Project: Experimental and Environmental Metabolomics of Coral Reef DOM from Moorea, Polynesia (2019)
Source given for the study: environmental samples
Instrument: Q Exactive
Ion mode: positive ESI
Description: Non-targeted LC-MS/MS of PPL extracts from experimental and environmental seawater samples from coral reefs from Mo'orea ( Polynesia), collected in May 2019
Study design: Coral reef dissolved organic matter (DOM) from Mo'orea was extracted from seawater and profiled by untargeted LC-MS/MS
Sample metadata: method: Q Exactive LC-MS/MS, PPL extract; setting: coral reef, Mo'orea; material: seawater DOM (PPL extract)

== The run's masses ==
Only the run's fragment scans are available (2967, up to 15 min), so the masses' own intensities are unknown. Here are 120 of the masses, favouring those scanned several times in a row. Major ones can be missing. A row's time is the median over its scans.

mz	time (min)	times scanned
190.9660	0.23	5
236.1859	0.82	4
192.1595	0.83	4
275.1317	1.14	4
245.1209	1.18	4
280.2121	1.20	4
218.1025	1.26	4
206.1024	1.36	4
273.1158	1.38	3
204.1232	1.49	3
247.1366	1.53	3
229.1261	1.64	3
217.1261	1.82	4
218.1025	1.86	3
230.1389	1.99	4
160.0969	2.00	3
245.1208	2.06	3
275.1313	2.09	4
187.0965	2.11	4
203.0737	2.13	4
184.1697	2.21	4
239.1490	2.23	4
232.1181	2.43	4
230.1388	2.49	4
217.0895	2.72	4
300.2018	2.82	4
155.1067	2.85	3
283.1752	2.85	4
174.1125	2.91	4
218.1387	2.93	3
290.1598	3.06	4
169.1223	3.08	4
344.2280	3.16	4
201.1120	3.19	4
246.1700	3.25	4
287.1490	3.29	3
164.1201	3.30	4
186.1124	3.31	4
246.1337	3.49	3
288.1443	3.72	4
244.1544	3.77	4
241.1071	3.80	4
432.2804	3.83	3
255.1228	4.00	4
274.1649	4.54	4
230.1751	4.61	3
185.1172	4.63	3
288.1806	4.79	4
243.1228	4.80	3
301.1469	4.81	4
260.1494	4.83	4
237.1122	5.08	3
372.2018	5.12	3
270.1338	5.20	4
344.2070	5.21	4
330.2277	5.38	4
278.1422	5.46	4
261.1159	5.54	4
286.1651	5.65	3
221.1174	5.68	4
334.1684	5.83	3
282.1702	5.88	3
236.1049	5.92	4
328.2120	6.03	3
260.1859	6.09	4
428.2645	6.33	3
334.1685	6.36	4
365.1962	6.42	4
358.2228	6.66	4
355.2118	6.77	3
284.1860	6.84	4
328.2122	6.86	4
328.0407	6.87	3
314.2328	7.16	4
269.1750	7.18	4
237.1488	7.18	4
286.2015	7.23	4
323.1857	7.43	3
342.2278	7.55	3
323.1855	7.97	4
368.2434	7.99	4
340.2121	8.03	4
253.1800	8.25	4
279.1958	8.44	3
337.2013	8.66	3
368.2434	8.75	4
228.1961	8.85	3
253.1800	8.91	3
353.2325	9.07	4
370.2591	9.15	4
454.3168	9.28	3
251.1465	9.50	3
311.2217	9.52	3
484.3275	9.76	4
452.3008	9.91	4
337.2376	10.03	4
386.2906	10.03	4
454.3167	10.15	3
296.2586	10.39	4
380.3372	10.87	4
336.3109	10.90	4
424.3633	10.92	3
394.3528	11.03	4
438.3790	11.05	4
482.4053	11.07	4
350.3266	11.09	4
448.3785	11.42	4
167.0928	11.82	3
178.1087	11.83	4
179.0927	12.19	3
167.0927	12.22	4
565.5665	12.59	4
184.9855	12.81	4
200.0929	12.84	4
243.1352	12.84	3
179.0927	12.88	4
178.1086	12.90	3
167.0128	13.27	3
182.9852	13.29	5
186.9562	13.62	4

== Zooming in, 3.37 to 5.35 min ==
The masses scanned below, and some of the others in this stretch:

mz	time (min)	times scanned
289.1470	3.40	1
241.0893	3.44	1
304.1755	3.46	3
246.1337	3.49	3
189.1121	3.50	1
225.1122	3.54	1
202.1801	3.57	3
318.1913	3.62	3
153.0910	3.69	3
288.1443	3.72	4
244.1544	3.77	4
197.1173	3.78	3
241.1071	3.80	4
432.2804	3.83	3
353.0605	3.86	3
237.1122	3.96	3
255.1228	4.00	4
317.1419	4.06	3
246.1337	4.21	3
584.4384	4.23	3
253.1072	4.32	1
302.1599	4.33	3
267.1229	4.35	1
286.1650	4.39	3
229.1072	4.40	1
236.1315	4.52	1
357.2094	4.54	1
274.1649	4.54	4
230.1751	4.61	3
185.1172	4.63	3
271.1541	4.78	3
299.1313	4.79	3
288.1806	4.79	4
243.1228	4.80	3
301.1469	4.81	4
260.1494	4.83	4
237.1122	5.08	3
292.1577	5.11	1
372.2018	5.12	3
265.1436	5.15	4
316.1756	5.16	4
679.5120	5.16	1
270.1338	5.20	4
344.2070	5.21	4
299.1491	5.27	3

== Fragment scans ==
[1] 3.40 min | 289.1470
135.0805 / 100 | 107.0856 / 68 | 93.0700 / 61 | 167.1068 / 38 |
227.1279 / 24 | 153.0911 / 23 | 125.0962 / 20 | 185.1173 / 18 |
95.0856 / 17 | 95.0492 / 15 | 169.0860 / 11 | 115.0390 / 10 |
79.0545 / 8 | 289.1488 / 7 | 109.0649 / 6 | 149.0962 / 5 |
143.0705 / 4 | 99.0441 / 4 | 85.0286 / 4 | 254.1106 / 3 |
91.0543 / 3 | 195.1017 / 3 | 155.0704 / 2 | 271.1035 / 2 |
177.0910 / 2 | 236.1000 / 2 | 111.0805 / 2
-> Formula candidates: C14H25O4S+, score 0.90. Under C14H25O4S+: fragments: 227.1279 C12H19O4+, 185.1173 C10H17O3+, 169.0860 C9H13O3+, 167.1068 C10H15O2+, 153.0911 C9H13O2+, 143.0705 C7H11O3+, 125.0962 C8H13O+, 115.0390 C5H7O3+, 109.0649 C7H9O+, 107.0856 C8H11+, 95.0856 C7H11+, 95.0492 C6H7O+, 93.0700 C7H9+, 79.0545 C6H7+.

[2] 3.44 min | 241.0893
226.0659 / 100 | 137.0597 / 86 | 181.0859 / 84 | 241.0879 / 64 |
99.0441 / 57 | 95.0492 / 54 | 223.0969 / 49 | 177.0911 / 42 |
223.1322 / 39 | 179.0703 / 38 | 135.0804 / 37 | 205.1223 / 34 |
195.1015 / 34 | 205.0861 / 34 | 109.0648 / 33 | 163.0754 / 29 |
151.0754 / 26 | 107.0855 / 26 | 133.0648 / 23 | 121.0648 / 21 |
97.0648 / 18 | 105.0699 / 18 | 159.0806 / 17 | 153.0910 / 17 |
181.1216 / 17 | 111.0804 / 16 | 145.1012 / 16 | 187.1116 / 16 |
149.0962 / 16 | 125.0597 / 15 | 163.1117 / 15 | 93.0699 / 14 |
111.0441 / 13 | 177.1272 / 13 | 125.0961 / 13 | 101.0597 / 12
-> Formula candidates: C12H17O3S+, score 0.60. Under C12H17O3S+: peaks explained: 205.0861 C12H13O3+, 195.1015 C11H15O3+, 181.1216 C11H17O2+, 181.0859 C10H13O3+, 179.0703 C10H11O3+, 177.1272 C12H17O+, 177.0911 C11H13O2+, 163.1117 C11H15O+, 163.0754 C10H11O2+, 159.0806 C11H11O+, 153.0910 C9H13O2+, 151.0754 C9H11O2+, 137.0597 C8H9O2+, 133.0648 C9H9O+, 125.0961 C8H13O+, 125.0597 C7H9O2+, 121.0648 C8H9O+, 111.0804 C7H11O+, 111.0441 C6H7O2+, 109.0648 C7H9O+, 107.0855 C8H11+, 105.0699 C8H9+, 101.0597 C5H9O2+, 99.0441 C5H7O2+, 97.0648 C6H9O+, 95.0492 C6H7O+, 93.0699 C7H9+.

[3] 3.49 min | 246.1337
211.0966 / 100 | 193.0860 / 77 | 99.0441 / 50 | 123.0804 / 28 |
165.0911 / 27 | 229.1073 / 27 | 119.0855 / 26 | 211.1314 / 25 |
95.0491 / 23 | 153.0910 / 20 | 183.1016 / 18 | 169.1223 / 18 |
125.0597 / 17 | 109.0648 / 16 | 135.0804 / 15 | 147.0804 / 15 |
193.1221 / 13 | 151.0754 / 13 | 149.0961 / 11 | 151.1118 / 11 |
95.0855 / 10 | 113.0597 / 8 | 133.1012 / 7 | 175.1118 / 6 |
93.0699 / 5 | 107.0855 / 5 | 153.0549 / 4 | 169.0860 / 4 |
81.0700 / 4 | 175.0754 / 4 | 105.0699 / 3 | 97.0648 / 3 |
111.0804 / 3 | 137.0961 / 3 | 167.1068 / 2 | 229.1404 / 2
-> The ion is C11H20NO5+.
Peaks:
- 93.0699 C7H9+
- 95.0491 C6H7O+
- 95.0855 C7H11+
- 99.0441 C5H7O2+
- 107.0855 C8H11+
- 109.0648 C7H9O+
- 113.0597 C6H9O2+
- 119.0855 C9H11+
- 125.0597 C7H9O2+
- 147.0804 C10H11O+
- 151.0754 C9H11O2+
- 151.1118 C10H15O+ loss of CH5NO4
- 153.0549 C8H9O3+
- 153.0910 C9H13O2+ loss of C2H7NO3
- 165.0911 C10H13O2+
- 169.0860 C9H13O3+ loss of C2H7NO2
- 169.1223 C10H17O2+ loss of CH3NO3
- 183.1016 C10H15O3+ loss of CH5NO2
- 193.0860 C11H13O3+ loss of 2 H2O + NH3
- 211.0966 C11H15O4+ loss of H2O + NH3
- 229.1073 C11H17O5+ loss of NH3

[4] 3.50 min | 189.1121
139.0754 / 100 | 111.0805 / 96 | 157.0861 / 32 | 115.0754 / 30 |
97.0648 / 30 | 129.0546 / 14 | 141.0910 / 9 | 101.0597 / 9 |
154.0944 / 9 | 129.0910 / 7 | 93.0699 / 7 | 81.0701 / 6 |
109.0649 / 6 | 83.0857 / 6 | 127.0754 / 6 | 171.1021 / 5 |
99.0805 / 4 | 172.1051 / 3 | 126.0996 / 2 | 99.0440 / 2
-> Ion C9H17O4+, likely [M+H]+ of C9H16O4; structure open.
Peaks:
- 81.0701 C6H9+
- 83.0857 C6H11+
- 93.0699 C7H9+
- 97.0648 C6H9O+ loss of C3H8O3
- 101.0597 C5H9O2+ loss of C4H8O2
- 109.0649 C7H9O+
- 111.0805 C7H11O+ loss of C2H6O3
- 115.0754 C6H11O2+ loss of C3H6O2
- 127.0754 C7H11O2+ loss of C2H6O2
- 129.0546 C6H9O3+ loss of C3H8O
- 129.0910 C7H13O2+ loss of C2H4O2
- 139.0754 C8H11O2+
- 141.0910 C8H13O2+ loss of CH4O2
- 157.0861 C8H13O3+ loss of CH4O
- 171.1021 C9H15O3+ loss of H2O

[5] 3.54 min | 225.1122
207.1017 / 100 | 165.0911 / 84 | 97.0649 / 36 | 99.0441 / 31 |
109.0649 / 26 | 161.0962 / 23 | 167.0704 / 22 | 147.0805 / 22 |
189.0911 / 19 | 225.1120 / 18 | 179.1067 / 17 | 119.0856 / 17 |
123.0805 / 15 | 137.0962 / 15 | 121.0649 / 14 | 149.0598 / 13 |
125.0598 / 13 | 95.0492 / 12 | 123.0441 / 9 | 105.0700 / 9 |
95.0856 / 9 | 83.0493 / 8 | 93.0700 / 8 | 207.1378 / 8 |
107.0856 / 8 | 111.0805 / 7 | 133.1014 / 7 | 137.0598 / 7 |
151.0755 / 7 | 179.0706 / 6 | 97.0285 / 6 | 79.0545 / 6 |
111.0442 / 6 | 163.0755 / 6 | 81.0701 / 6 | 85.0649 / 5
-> The ion is C12H17O4+.
Peaks:
- 79.0545 C6H7+
- 81.0701 C6H9+
- 83.0493 C5H7O+
- 85.0649 C5H9O+
- 93.0700 C7H9+
- 95.0492 C6H7O+
- 95.0856 C7H11+
- 97.0285 C5H5O2+
- 97.0649 C6H9O+
- 99.0441 C5H7O2+
- 105.0700 C8H9+
- 107.0856 C8H11+
- 109.0649 C7H9O+
- 111.0442 C6H7O2+
- 111.0805 C7H11O+
- 119.0856 C9H11+
- 121.0649 C8H9O+
- 123.0441 C7H7O2+
- 125.0598 C7H9O2+
- 137.0598 C8H9O2+ loss of C4H8O2
- 137.0962 C9H13O+ loss of C3H4O3
- 147.0805 C10H11O+ loss of C2H6O3
- 149.0598 C9H9O2+ loss of C3H8O2
- 151.0755 C9H11O2+ loss of C3H6O2
- 161.0962 C11H13O+ loss of CH2O2 + H2O
- 163.0755 C10H11O2+ loss of C2H6O2
- 165.0911 C10H13O2+ loss of C2H4O2
- 167.0704 C9H11O3+ loss of C3H6O
- 179.0706 C10H11O3+ loss of C2H6O
- 179.1067 C11H15O2+ loss of CH2O2
- 189.0911 C12H13O2+ loss of 2 H2O
- 207.1017 C12H15O3+ loss of H2O
- 225.1120 precursor

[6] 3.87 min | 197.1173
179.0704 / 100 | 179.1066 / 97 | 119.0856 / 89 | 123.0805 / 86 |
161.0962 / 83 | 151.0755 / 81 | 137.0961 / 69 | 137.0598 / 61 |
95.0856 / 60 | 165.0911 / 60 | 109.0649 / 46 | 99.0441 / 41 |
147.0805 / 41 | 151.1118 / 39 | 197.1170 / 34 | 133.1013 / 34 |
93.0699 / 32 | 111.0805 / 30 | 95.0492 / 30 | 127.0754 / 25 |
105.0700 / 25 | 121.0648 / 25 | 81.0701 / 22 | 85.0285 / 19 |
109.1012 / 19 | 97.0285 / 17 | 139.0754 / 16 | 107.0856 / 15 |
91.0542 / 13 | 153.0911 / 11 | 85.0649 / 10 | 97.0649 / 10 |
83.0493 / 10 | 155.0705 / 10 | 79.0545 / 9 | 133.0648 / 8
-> The ion is C11H17O3+.
Peaks:
- 79.0545 C6H7+
- 81.0701 C6H9+
- 83.0493 C5H7O+
- 85.0285 C4H5O2+
- 85.0649 C5H9O+
- 91.0542 C7H7+
- 93.0699 C7H9+
- 95.0492 C6H7O+
- 95.0856 C7H11+
- 97.0285 C5H5O2+
- 97.0649 C6H9O+
- 99.0441 C5H7O2+ loss of C6H10O
- 105.0700 C8H9+ loss of C3H8O3
- 107.0856 C8H11+ loss of C3H6O3
- 109.0649 C7H9O+ loss of C4H8O2
- 109.1012 C8H13+ loss of C3H4O3
- 111.0805 C7H11O+ loss of C4H6O2
- 119.0856 C9H11+ loss of C2H6O3
- 121.0648 C8H9O+ loss of C3H8O2
- 127.0754 C7H11O2+ loss of C4H6O
- 133.0648 C9H9O+
- 137.0598 C8H9O2+ loss of C3H8O
- 137.0961 C9H13O+ loss of C2H4O2
- 139.0754 C8H11O2+ loss of C3H6O
- 147.0805 C10H11O+
- 151.0755 C9H11O2+ loss of C2H6O
- 151.1118 C10H15O+ loss of CH2O2
- 153.0911 C9H13O2+ loss of C2H4O
- 155.0705 C8H11O3+ loss of C3H6
- 161.0962 C11H13O+ loss of 2 H2O
- 165.0911 C10H13O2+ loss of CH4O
- 179.1066 C11H15O2+ loss of H2O
- 197.1170 precursor

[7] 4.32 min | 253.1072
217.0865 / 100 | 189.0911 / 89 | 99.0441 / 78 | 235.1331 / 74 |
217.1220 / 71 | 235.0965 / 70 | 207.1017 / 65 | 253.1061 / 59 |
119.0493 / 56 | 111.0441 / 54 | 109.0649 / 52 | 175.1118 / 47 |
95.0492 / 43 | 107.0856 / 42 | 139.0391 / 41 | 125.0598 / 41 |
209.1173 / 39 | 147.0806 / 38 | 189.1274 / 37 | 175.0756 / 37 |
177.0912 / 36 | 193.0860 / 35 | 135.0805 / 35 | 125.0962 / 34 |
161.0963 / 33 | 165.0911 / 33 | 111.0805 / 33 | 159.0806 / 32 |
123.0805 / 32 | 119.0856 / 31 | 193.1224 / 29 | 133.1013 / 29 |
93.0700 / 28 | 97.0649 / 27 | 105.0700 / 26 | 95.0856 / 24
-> The ion is C13H17O5+.
Peaks:
- 93.0700 C7H9+
- 95.0492 C6H7O+
- 95.0856 C7H11+
- 97.0649 C6H9O+
- 99.0441 C5H7O2+
- 105.0700 C8H9+
- 107.0856 C8H11+
- 109.0649 C7H9O+
- 111.0441 C6H7O2+
- 111.0805 C7H11O+
- 119.0493 C8H7O+
- 119.0856 C9H11+
- 125.0598 C7H9O2+
- 125.0962 C8H13O+
- 139.0391 C7H7O3+
- 147.0806 C10H11O+
- 159.0806 C11H11O+ loss of C2H6O4
- 161.0963 C11H13O+ loss of C2H4O4
- 165.0911 C10H13O2+ loss of C3H4O3
- 175.0756 C11H11O2+ loss of C2H6O3
- 175.1118 C12H15O+ loss of CH2O4
- 177.0912 C11H13O2+ loss of C2H4O3
- 189.0911 C12H13O2+ loss of CH2O2 + H2O
- 193.0860 C11H13O3+ loss of C2H4O2
- 207.1017 C12H15O3+ loss of CH2O2
- 209.1173 C12H17O3+ loss of CO2
- 217.0865 C13H13O3+ loss of 2 H2O
- 235.0965 C13H15O4+ loss of H2O
- 253.1061 precursor

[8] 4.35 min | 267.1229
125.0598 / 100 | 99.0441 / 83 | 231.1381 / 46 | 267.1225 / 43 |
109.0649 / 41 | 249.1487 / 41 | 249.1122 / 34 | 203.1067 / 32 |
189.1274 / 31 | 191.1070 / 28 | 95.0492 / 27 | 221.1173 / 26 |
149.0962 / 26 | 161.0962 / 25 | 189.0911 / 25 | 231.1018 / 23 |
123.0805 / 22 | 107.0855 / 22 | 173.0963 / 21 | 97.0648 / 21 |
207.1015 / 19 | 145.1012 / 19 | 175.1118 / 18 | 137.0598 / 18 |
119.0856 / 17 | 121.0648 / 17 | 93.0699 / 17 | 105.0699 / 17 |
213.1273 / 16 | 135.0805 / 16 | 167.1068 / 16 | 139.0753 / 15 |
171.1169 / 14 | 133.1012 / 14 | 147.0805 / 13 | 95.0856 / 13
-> The ion is C14H19O5+. This scan alone may not settle the call.
Peaks:
- 93.0699 C7H9+
- 95.0492 C6H7O+
- 95.0856 C7H11+
- 97.0648 C6H9O+
- 99.0441 C5H7O2+
- 105.0699 C8H9+
- 107.0855 C8H11+
- 109.0649 C7H9O+
- 119.0856 C9H11+
- 121.0648 C8H9O+
- 125.0598 C7H9O2+
- 137.0598 C8H9O2+
- 139.0753 C8H11O2+
- 147.0805 C10H11O+
- 161.0962 C11H13O+
- 167.1068 C10H15O2+
- 171.1169 C13H15+ loss of CH4O5
- 173.0963 C12H13O+ loss of C2H6O4
- 175.1118 C12H15O+ loss of C2H4O4
- 189.0911 C12H13O2+ loss of C2H6O3
- 189.1274 C13H17O+ loss of CH2O4
- 191.1070 C12H15O2+ loss of C2H4O3
- 203.1067 C13H15O2+ loss of CH2O2 + H2O
- 207.1015 C12H15O3+ loss of C2H4O2
- 221.1173 C13H17O3+ loss of CH2O2
- 231.1018 C14H15O3+ loss of 2 H2O
- 249.1122 C14H17O4+ loss of H2O
- 267.1225 precursor

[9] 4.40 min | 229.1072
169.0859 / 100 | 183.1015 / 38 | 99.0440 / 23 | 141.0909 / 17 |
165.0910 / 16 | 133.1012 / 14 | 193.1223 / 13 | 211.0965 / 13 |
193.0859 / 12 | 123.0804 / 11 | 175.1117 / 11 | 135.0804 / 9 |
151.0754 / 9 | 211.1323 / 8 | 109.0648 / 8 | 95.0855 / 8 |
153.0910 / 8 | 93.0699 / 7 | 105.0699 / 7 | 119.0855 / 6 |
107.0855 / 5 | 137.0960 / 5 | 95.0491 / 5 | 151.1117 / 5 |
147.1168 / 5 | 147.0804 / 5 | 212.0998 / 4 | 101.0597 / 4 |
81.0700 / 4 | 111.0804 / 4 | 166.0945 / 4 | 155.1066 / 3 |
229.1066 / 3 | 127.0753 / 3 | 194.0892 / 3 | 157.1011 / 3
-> The ion is C11H17O5+.
Peaks:
- 93.0699 C7H9+
- 95.0491 C6H7O+
- 95.0855 C7H11+
- 99.0440 C5H7O2+
- 101.0597 C5H9O2+
- 105.0699 C8H9+
- 107.0855 C8H11+
- 109.0648 C7H9O+
- 119.0855 C9H11+
- 137.0960 C9H13O+ loss of C2H4O4
- 141.0909 C8H13O2+ loss of C3H4O3
- 147.0804 C10H11O+
- 151.0754 C9H11O2+ loss of C2H6O3
- 151.1117 C10H15O+ loss of CH2O4
- 153.0910 C9H13O2+ loss of C2H4O3
- 165.0910 C10H13O2+ loss of CH2O2 + H2O
- 169.0859 C9H13O3+ loss of C2H4O2
- 183.1015 C10H15O3+ loss of CH2O2
- 193.0859 C11H13O3+ loss of 2 H2O
- 211.0965 C11H15O4+ loss of H2O
- 229.1066 precursor

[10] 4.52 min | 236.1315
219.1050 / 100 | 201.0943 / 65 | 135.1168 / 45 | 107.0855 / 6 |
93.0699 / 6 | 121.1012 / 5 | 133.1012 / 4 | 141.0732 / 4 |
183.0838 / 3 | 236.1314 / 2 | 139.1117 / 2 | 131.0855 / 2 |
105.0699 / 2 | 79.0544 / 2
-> The ion is C10H22NO3S+.
Peaks:
- 93.0699 C7H9+
- 107.0855 C8H11+
- 135.1168 C10H15+
- 201.0943 C10H17O2S+ loss of H2O + NH3
- 219.1050 C10H19O3S+ loss of NH3
- 236.1314 precursor

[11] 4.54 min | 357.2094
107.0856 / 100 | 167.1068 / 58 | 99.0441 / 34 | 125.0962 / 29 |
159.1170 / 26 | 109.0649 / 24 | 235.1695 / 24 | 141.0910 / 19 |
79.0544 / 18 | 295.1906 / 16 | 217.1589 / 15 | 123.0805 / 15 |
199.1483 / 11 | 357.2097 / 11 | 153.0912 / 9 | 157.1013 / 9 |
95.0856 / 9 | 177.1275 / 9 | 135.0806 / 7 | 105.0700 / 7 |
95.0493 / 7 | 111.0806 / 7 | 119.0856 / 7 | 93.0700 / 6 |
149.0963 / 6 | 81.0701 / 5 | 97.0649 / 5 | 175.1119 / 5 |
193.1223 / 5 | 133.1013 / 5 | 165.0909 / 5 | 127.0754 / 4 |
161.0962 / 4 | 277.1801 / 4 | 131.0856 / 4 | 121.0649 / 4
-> Formula candidates: C19H33O4S+, score 0.85. Under C19H33O4S+: peaks explained: 295.1906 C17H27O4+, 277.1801 C17H25O3+, 235.1695 C15H23O2+, 217.1589 C15H21O+, 193.1223 C12H17O2+, 177.1275 C12H17O+, 175.1119 C12H15O+, 167.1068 C10H15O2+, 165.0909 C10H13O2+, 161.0962 C11H13O+, 159.1170 C12H15+, 157.1013 C12H13+, 153.0912 C9H13O2+, 141.0910 C8H13O2+, 131.0856 C10H11+, 127.0754 C7H11O2+, 125.0962 C8H13O+, 121.0649 C8H9O+, 119.0856 C9H11+, 111.0806 C7H11O+, 109.0649 C7H9O+, 107.0856 C8H11+, 105.0700 C8H9+, 99.0441 C5H7O2+, 97.0649 C6H9O+, 95.0856 C7H11+, 95.0493 C6H7O+, 93.0700 C7H9+, 81.0701 C6H9+, 79.0544 C6H7+.

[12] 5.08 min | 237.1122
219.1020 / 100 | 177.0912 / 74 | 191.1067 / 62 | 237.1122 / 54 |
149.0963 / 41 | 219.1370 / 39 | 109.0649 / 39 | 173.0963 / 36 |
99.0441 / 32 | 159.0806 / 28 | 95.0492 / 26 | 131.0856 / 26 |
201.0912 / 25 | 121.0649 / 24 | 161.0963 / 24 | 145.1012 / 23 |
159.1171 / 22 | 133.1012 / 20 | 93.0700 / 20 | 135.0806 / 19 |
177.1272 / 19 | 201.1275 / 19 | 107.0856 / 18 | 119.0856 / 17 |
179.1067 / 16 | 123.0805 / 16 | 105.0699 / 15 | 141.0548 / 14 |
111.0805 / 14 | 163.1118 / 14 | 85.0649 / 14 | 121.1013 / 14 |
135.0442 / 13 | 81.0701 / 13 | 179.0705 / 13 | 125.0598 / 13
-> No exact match. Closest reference: artemisinin, CC1CCC2C(C)C(=O)OC3OC4(C)CCC1C32OO4 ([M+H-H2O]+ 265.1434), shifted by -28.0313 (-C2H4). Ion formula C13H17O4+. The link is tentative.
Peaks:
- 81.0701 C6H9+
- 93.0700 C7H9+
- 95.0492 C6H7O+
- 99.0441 C5H7O2+
- 105.0699 C8H9+
- 107.0856 C8H11+
- 109.0649 C7H9O+
- 119.0856 C9H11+
- 121.0649 C8H9O+
- 125.0598 C7H9O2+
- 131.0856 C10H11+
- 159.0806 C11H11O+ loss of C2H6O3
- 159.1171 C12H15+ loss of CH2O4
- 161.0963 C11H13O+ loss of C2H4O3
- 163.1118 C11H15O+ loss of C2H2O3
- 173.0963 C12H13O+ loss of CH2O2 + H2O
- 177.0912 C11H13O2+ loss of C2H4O2
- 179.0705 C10H11O3+ loss of C3H6O
- 179.1067 C11H15O2+ loss of C2H2O2
- 191.1067 C12H15O2+ loss of CH2O2
- 201.0912 C13H13O2+ loss of 2 H2O
- 219.1020 C13H15O3+ loss of H2O
- 237.1122 precursor

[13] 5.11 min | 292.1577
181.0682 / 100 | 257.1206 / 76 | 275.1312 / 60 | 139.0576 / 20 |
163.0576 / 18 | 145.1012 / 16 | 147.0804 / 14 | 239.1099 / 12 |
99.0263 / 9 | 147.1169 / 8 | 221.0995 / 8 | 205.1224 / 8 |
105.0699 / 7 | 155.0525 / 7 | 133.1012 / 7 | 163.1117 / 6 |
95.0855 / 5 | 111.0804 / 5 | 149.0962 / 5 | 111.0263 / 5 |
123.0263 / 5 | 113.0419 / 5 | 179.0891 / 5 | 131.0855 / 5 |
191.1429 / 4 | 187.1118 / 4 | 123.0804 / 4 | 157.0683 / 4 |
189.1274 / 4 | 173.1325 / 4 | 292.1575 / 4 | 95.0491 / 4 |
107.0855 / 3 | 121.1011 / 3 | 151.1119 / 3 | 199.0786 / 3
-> The ion is C13H26NO4S+.
Peaks:
- 95.0855 C7H11+
- 99.0263 C5H7S+
- 105.0699 C8H9+
- 111.0263 C6H7S+
- 111.0804 C7H11O+
- 113.0419 C6H9S+
- 123.0263 C7H7S+
- 131.0855 C10H11+
- 139.0576 C8H11S+
- 147.0804 C10H11O+
- 147.1169 C11H15+
- 155.0525 C8H11OS+
- 157.0683 C8H13OS+
- 163.0576 C10H11S+
- 163.1117 C11H15O+
- 179.0891 C11H15S+
- 181.0682 C10H13OS+
- 187.1118 C13H15O+
- 189.1274 C13H17O+
- 191.1429 C13H19O+
- 205.1224 C13H17O2+
- 221.0995 C13H17OS+
- 239.1099 C13H19O2S+ loss of 2 H2O + NH3
- 257.1206 C13H21O3S+ loss of H2O + NH3
- 275.1312 C13H23O4S+ loss of NH3
- 292.1575 precursor

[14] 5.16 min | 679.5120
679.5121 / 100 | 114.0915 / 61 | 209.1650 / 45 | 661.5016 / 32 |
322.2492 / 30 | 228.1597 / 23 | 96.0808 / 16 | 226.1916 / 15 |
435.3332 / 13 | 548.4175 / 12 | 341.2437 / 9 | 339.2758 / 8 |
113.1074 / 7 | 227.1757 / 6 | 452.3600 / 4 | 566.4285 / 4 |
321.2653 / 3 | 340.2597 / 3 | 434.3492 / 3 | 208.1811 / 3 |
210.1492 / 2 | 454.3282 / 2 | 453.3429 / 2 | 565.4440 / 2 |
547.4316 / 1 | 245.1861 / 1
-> The ion is C36H67N6O6+. Likely class: Lactams.
Peaks:
- 96.0808 C6H10N+
- 113.1074 C6H13N2+
- 114.0915 C6H12NO+
- 208.1811 C12H22N3+
- 209.1650 C12H21N2O+
- 226.1916 C12H24N3O+
- 227.1757 C12H23N2O2+
- 228.1597 C12H22NO3+
- 321.2653 C18H33N4O+
- 322.2492 C18H32N3O2+
- 339.2758 C18H35N4O2+
- 340.2597 C18H34N3O3+
- 341.2437 C18H33N2O4+
- 435.3332 C24H43N4O3+
- 452.3600 C24H46N5O3+
- 548.4175 C30H54N5O4+
- 566.4285 C30H56N5O5+
- 661.5016 C36H65N6O5+ loss of H2O
- 679.5121 precursor

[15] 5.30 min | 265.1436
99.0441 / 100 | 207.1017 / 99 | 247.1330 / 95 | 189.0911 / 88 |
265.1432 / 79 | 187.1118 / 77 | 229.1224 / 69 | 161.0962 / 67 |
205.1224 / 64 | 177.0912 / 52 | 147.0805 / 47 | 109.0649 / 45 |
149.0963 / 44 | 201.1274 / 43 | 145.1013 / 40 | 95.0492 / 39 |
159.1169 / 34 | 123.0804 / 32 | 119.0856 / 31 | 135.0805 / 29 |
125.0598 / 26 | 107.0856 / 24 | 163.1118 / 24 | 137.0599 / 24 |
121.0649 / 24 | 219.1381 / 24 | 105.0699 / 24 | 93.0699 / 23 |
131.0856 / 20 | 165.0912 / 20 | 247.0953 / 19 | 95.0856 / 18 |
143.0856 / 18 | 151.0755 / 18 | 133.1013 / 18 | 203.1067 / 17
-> The ion is C15H21O4+.
Peaks:
- 93.0699 C7H9+
- 95.0492 C6H7O+
- 95.0856 C7H11+
- 99.0441 C5H7O2+
- 105.0699 C8H9+
- 107.0856 C8H11+
- 109.0649 C7H9O+
- 119.0856 C9H11+
- 121.0649 C8H9O+
- 125.0598 C7H9O2+
- 131.0856 C10H11+
- 137.0599 C8H9O2+
- 143.0856 C11H11+
- 147.0805 C10H11O+
- 151.0755 C9H11O2+
- 159.1169 C12H15+
- 161.0962 C11H13O+
- 163.1118 C11H15O+
- 165.0912 C10H13O2+
- 177.0912 C11H13O2+ loss of C4H8O2
- 187.1118 C13H15O+ loss of C2H6O3
- 189.0911 C12H13O2+ loss of C3H8O2
- 201.1274 C14H17O+ loss of CH2O2 + H2O
- 203.1067 C13H15O2+ loss of C2H6O2
- 205.1224 C13H17O2+ loss of C2H4O2
- 207.1017 C12H15O3+ loss of C3H6O
- 219.1381 C14H19O2+ loss of CH2O2
- 229.1224 C15H17O2+ loss of 2 H2O
- 247.1330 C15H19O3+ loss of H2O
- 265.1432 precursor

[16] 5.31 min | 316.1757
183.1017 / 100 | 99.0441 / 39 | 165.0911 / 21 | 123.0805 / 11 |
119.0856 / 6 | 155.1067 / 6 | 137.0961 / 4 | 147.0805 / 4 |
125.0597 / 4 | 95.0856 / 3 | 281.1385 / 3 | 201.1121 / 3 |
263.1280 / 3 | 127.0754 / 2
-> The ion is C15H26NO6+.
Peaks:
- 99.0441 C5H7O2+
- 119.0856 C9H11+
- 137.0961 C9H13O+
- 147.0805 C10H11O+
- 155.1067 C9H15O2+
- 165.0911 C10H13O2+
- 183.1017 C10H15O3+

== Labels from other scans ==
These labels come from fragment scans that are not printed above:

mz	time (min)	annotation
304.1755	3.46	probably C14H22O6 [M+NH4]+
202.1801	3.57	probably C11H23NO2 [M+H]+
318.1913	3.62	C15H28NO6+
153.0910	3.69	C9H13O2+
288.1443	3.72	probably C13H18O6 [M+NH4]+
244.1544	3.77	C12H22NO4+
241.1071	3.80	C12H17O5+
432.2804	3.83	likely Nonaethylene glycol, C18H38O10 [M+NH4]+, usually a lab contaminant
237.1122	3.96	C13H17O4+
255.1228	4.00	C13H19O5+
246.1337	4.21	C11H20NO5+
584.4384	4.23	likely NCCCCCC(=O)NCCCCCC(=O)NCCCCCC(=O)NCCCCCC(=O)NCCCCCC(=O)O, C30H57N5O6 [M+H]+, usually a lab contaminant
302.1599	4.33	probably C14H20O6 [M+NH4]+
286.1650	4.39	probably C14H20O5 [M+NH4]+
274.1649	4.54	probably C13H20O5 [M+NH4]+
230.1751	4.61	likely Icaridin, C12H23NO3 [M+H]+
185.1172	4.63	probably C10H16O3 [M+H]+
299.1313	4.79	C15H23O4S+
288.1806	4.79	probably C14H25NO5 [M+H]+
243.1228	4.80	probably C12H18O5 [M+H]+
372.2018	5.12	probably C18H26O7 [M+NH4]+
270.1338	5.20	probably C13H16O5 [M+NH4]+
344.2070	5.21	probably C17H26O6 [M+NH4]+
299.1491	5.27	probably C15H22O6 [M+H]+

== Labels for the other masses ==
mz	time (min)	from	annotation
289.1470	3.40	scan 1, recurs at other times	no label (perhaps background, or a peak's tail)
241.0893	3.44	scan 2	no label
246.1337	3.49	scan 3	C11H20NO5+
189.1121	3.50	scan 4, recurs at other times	probably C9H16O4 [M+H]+ (perhaps background, or a peak's tail)
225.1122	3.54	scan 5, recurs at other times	C12H17O4+ (perhaps background, or a peak's tail)
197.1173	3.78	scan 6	C11H17O3+
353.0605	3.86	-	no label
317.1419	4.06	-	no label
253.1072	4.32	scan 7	C13H17O5+
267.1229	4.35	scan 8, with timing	probably [M+H-H2O]+ of the molecule that gives 302.1599 (C14H20O6)
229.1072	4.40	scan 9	C11H17O5+
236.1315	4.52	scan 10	C10H22NO3S+
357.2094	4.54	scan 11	no label
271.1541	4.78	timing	probably [M+H-NH3]+ of the molecule that gives 288.1806 (C14H25NO5)
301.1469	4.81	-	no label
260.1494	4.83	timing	probably [M+NH4]+ of the molecule that gives 243.1228 (C12H18O5)
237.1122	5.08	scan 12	C13H17O4+
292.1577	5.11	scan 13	C13H26NO4S+
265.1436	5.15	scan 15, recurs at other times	C15H21O4+ (perhaps background, or a peak's tail)
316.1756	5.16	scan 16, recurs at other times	C15H26NO6+ (perhaps background, or a peak's tail)
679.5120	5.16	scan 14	C36H67N6O6+

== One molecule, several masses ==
- At 4.33 min, 2 masses probably come from one molecule, C14H20O6: 302.1599 [M+NH4]+ and 267.1229 [M+H-H2O]+.
- At 4.79 min, 2 masses probably come from one molecule, C14H25NO5: 288.1806 [M+H]+ and 271.1541 [M+H-NH3]+.
- At 4.80 min, 2 masses probably come from one molecule, C12H18O5: 243.1228 [M+H]+ and 260.1494 [M+NH4]+.